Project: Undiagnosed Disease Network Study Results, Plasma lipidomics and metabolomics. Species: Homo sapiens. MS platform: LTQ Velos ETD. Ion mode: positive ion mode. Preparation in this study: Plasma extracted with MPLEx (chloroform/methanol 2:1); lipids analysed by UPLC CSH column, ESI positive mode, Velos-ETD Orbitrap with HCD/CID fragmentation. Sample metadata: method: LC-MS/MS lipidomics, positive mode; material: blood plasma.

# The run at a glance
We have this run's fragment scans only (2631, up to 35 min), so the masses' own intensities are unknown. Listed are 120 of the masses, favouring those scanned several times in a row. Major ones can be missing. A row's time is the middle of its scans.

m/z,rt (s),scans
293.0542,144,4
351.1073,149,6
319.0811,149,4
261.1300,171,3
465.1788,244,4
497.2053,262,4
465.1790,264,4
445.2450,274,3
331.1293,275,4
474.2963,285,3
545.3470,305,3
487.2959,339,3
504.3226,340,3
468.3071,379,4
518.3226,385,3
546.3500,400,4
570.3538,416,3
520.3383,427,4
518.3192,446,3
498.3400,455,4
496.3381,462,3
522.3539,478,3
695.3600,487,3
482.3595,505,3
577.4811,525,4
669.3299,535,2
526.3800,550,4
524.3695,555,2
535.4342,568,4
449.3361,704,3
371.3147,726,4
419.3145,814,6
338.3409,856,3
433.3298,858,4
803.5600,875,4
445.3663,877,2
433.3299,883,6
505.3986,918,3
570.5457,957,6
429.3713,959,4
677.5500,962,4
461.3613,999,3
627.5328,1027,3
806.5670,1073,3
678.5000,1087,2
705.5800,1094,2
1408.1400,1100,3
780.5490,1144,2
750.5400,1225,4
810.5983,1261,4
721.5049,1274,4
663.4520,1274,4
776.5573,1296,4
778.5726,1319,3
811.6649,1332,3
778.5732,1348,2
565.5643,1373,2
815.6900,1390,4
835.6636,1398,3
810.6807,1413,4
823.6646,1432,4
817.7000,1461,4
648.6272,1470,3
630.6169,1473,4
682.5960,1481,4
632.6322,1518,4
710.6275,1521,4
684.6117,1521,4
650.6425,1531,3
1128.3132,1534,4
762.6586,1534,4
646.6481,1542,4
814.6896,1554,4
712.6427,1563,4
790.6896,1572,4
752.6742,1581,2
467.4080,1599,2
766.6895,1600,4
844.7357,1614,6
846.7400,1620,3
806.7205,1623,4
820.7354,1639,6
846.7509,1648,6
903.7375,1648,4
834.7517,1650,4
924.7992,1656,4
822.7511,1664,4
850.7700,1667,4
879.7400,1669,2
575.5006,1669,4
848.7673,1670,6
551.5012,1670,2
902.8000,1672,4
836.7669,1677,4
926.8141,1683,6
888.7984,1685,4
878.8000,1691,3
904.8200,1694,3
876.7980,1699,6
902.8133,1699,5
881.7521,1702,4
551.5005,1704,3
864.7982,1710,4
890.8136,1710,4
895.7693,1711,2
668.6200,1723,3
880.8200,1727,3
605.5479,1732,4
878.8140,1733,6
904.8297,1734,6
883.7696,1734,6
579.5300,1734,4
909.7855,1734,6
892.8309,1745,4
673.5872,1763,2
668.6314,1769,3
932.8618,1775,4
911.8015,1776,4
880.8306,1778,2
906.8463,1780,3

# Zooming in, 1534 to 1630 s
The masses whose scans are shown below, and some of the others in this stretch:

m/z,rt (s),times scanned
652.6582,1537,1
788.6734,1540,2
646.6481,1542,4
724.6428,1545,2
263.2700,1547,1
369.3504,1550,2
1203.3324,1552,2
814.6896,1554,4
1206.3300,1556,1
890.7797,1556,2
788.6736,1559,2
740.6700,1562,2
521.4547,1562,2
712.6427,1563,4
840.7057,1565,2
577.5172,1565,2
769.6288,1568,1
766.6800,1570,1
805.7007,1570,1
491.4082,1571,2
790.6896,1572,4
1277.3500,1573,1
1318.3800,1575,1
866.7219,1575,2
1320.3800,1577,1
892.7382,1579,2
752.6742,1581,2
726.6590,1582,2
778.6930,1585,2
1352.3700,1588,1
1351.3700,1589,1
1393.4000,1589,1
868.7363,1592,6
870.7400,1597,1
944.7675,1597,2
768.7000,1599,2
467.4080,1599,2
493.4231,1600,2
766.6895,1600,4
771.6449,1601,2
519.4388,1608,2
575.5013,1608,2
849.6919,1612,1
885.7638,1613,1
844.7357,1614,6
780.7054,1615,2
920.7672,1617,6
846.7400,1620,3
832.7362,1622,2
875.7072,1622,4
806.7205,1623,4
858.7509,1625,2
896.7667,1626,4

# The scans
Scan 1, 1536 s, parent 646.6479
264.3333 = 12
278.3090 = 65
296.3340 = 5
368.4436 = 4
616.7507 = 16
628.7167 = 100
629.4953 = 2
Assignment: The ion is C43H84NO2+. A better scan would help confirm this. Some main peaks are unassigned, so the spectrum may be mixed.

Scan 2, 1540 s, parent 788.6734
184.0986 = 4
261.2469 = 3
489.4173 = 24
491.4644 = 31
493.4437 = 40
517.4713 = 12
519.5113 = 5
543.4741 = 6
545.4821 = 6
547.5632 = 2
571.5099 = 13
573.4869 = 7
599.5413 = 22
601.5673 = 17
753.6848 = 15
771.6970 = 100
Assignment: Best ion formula, uncertain: C49H90NO6+. A better scan would help confirm this.

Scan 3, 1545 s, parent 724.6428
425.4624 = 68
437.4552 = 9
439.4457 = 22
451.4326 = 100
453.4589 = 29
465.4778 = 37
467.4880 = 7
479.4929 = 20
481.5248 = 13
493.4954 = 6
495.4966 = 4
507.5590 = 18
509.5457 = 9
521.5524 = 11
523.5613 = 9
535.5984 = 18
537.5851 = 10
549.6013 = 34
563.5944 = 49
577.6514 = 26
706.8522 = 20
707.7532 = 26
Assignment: The ion is C44H86NO6+. A better scan would help confirm this.

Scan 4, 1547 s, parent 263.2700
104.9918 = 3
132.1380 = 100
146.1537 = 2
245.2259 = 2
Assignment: Best ion formula, uncertain: C14H35N2O2+. (p = 0.74).
Assigned peaks:
132.1380 C7H18NO+

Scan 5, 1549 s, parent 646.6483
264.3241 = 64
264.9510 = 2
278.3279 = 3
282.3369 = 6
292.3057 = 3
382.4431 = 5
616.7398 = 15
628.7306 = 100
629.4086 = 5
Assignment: The ion is C43H84NO2+. A better scan would help confirm this. Some main peaks are unassigned, so the spectrum may be mixed.

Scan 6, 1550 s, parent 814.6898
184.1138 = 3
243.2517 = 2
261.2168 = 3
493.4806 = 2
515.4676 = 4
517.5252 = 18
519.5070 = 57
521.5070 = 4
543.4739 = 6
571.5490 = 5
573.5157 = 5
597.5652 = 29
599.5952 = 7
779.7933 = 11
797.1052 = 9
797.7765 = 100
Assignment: The ion is C51H92NO6+. A better scan would help confirm this. Some main peaks are unassigned, so the spectrum may be mixed.

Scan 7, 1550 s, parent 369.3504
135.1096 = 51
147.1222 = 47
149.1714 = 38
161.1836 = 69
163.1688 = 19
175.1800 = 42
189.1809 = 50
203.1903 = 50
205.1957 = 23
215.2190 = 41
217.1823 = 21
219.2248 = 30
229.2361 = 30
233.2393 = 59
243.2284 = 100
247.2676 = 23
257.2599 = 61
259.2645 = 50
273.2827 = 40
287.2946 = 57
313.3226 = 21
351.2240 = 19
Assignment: The ion is C27H45+. A better scan would help confirm this. Some main peaks are unassigned, so the spectrum may be mixed.

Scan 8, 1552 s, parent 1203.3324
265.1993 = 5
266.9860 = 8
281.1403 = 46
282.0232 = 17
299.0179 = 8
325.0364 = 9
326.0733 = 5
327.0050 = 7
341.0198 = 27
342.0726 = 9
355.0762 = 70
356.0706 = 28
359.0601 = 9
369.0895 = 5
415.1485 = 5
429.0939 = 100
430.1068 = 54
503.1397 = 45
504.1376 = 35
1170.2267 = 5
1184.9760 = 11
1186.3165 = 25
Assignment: Likely siloxane background ion. A better scan would help confirm this. (p = 0.93)

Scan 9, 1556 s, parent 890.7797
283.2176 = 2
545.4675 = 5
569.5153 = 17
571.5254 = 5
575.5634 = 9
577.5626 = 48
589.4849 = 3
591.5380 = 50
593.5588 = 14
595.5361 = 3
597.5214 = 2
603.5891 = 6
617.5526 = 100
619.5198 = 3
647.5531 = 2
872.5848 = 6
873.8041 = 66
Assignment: The ion is C55H104NO7+. A better scan would help confirm this.

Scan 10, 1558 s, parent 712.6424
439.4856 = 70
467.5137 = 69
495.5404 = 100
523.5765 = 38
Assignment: The ion is C43H86NO6+. A better scan would help confirm this.

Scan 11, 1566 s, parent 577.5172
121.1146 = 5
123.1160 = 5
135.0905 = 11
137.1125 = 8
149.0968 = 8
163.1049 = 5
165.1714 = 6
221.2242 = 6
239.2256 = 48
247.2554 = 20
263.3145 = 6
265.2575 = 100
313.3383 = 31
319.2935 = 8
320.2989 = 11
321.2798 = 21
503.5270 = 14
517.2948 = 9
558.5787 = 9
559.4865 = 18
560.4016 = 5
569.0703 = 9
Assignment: Best ion formula, uncertain: C37H69O4+.

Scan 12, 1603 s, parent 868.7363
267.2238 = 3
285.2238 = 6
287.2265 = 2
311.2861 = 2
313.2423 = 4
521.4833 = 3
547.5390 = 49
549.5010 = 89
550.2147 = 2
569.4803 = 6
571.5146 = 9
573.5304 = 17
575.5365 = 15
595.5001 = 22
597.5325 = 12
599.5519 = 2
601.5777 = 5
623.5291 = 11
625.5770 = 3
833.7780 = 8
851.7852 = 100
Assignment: Best ion formula, uncertain: C55H98NO6+.

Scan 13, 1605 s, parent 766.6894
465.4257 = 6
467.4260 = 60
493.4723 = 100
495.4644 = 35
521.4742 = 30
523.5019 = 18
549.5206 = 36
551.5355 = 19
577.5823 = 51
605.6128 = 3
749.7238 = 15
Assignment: Best ion formula, uncertain: C47H92NO6+.

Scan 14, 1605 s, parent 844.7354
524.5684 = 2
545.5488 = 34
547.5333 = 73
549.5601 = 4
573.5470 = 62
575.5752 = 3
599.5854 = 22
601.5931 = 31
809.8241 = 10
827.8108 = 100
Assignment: Best ion formula, uncertain: C53H98NO6+. (p = 0.70).
Assigned peaks:
573.5470 C38H71NO2+•
601.5931 C41H77O2+

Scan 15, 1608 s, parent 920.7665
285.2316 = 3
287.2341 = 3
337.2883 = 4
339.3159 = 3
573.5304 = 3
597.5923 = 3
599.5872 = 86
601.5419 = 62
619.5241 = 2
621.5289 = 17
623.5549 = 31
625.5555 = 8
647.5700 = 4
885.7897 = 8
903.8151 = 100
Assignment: The ion is C59H102NO6+. A better scan would help confirm this.

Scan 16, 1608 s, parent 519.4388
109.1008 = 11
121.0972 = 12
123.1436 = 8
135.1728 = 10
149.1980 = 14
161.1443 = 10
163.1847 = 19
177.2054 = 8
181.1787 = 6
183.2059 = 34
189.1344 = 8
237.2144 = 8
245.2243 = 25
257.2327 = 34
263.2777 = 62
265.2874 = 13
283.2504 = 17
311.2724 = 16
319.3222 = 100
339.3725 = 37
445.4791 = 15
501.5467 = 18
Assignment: The ion is C33H59O4+. A better scan would help confirm this.

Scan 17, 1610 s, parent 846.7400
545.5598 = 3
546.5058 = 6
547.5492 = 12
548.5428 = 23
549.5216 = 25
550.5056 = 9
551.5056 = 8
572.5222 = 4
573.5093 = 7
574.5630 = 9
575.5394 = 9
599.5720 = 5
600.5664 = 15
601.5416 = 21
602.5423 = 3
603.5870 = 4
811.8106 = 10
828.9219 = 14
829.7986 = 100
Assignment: Best ion formula, uncertain: C53H98NO6+. The selected precursor is its M+2 isotope peak.

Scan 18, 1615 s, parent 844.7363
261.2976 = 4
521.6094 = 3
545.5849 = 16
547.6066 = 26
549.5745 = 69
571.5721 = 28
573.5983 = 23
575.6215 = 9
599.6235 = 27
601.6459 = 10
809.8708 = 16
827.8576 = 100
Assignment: The ion is C53H98NO6+. A better scan would help confirm this.

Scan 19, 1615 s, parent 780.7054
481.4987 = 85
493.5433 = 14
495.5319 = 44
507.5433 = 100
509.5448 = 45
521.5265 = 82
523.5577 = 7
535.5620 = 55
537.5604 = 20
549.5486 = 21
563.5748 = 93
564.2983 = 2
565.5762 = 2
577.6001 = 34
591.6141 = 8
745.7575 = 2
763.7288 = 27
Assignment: The ion is C48H94NO6+. A better scan would help confirm this.

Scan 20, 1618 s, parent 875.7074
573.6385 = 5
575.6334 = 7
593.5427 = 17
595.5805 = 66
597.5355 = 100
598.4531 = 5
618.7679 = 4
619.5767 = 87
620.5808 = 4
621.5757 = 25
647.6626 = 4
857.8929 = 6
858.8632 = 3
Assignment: Ion C55H96NaO6+, likely [M+Na]+ of C55H96O6; structure open. (p = 0.91). Class: Glycerolipids. A better scan would help confirm this.
Assigned peaks:
595.5805 C42H75O+
619.5767 C42H76NaO+
621.5757 C38H78NaO4+

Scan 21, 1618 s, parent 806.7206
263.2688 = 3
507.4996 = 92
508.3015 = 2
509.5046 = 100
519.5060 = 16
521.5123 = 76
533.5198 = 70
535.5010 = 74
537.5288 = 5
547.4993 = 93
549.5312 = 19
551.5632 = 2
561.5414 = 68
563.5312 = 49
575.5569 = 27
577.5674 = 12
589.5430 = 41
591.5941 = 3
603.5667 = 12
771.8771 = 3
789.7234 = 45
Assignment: Best ion formula, uncertain: C50H96NO6+.

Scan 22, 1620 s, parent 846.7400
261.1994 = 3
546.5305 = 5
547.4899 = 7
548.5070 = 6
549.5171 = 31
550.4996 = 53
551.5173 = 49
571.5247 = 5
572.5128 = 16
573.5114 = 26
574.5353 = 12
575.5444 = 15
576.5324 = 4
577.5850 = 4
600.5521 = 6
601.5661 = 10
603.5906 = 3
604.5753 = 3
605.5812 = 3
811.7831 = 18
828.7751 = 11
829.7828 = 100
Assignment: Best ion formula, uncertain: C53H98NO6+. The selected precursor is its M+2 isotope peak.

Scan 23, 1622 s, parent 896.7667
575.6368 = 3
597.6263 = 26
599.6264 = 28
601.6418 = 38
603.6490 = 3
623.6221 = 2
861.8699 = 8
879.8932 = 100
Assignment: Best ion formula, uncertain: C57H102NO6+. Some main peaks are unassigned, so the spectrum may be mixed.

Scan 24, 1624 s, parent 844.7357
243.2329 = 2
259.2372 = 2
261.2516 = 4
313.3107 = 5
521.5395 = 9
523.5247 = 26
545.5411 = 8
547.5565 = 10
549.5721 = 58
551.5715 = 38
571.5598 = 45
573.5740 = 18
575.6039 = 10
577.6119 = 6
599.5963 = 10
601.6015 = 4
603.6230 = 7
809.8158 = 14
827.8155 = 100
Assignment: Best ion formula, uncertain: C53H98NO6+. Some main peaks are unassigned, so the spectrum may be mixed.

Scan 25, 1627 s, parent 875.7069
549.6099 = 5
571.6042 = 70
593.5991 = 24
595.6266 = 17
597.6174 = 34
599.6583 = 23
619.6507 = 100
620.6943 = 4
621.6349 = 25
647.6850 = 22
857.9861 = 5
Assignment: The ion is C55H96NaO6+. A better scan would help confirm this.

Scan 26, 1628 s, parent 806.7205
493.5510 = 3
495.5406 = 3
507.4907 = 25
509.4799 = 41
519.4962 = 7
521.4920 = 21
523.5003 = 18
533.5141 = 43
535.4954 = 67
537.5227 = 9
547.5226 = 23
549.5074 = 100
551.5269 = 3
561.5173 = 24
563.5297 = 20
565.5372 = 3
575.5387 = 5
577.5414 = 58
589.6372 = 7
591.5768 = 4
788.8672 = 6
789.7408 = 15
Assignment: Best ion formula, uncertain: C50H96NO6+. (p = 0.65).
Assigned peaks:
521.4920 C34H65O3+
537.5227 C35H69O3+
575.5387 C38H71O3+

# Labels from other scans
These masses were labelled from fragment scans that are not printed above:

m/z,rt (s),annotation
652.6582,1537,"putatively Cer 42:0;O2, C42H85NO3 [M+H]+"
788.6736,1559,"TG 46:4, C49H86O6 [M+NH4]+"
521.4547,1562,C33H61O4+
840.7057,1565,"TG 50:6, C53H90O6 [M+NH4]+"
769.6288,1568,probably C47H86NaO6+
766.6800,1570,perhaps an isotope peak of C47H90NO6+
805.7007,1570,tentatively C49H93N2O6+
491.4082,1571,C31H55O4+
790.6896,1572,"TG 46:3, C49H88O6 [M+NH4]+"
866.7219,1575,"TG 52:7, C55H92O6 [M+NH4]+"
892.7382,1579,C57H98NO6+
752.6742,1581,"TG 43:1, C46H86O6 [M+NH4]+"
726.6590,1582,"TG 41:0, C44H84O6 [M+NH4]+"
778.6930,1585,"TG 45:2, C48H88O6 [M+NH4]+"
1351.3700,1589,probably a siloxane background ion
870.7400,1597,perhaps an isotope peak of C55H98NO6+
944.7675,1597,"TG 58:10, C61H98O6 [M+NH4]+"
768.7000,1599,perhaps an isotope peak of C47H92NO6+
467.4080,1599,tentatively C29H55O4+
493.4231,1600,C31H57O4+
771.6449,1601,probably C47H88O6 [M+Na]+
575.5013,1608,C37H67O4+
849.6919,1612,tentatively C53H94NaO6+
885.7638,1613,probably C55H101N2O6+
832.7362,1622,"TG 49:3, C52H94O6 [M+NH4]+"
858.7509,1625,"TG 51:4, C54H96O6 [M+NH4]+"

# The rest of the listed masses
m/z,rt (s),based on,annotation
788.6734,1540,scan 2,tentatively C49H90NO6+
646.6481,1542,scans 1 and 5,probably C43H84NO2+ (the spectrum may be mixed)
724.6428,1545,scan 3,probably C44H86NO6+
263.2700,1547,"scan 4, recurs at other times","tentatively C14H35N2O2+ (perhaps background, or a peak's tail)"
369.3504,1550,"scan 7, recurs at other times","probably C27H45+ (the spectrum may be mixed) (perhaps background, or a peak's tail)"
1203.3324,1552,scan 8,probably a siloxane background ion
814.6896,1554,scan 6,probably C51H92NO6+ (the spectrum may be mixed)
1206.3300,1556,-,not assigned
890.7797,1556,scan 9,probably C55H104NO7+
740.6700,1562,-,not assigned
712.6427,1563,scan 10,probably C43H86NO6+
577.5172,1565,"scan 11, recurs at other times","tentatively C37H69O4+ (perhaps background, or a peak's tail)"
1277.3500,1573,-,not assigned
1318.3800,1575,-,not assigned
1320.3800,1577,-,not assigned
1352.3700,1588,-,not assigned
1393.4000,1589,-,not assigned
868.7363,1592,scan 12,tentatively C55H98NO6+
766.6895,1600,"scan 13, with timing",probably [M+NH4]+ of the molecule that gives 771.6449 (C47H88O6)
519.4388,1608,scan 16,probably C33H59O4+
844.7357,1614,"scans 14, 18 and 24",tentatively C53H98NO6+
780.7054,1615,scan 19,probably C48H94NO6+
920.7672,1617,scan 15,probably C59H102NO6+
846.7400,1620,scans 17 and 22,perhaps an isotope peak of C53H98NO6+
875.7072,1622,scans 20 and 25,probably C55H96O6 [M+Na]+
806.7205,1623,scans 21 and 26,tentatively C50H96NO6+
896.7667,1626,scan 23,tentatively C57H102NO6+ (the spectrum may be mixed)

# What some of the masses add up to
- At 1601 s, 2 masses probably come from one molecule, C47H88O6: 771.6449 [M+Na]+ and 766.6895 [M+NH4]+.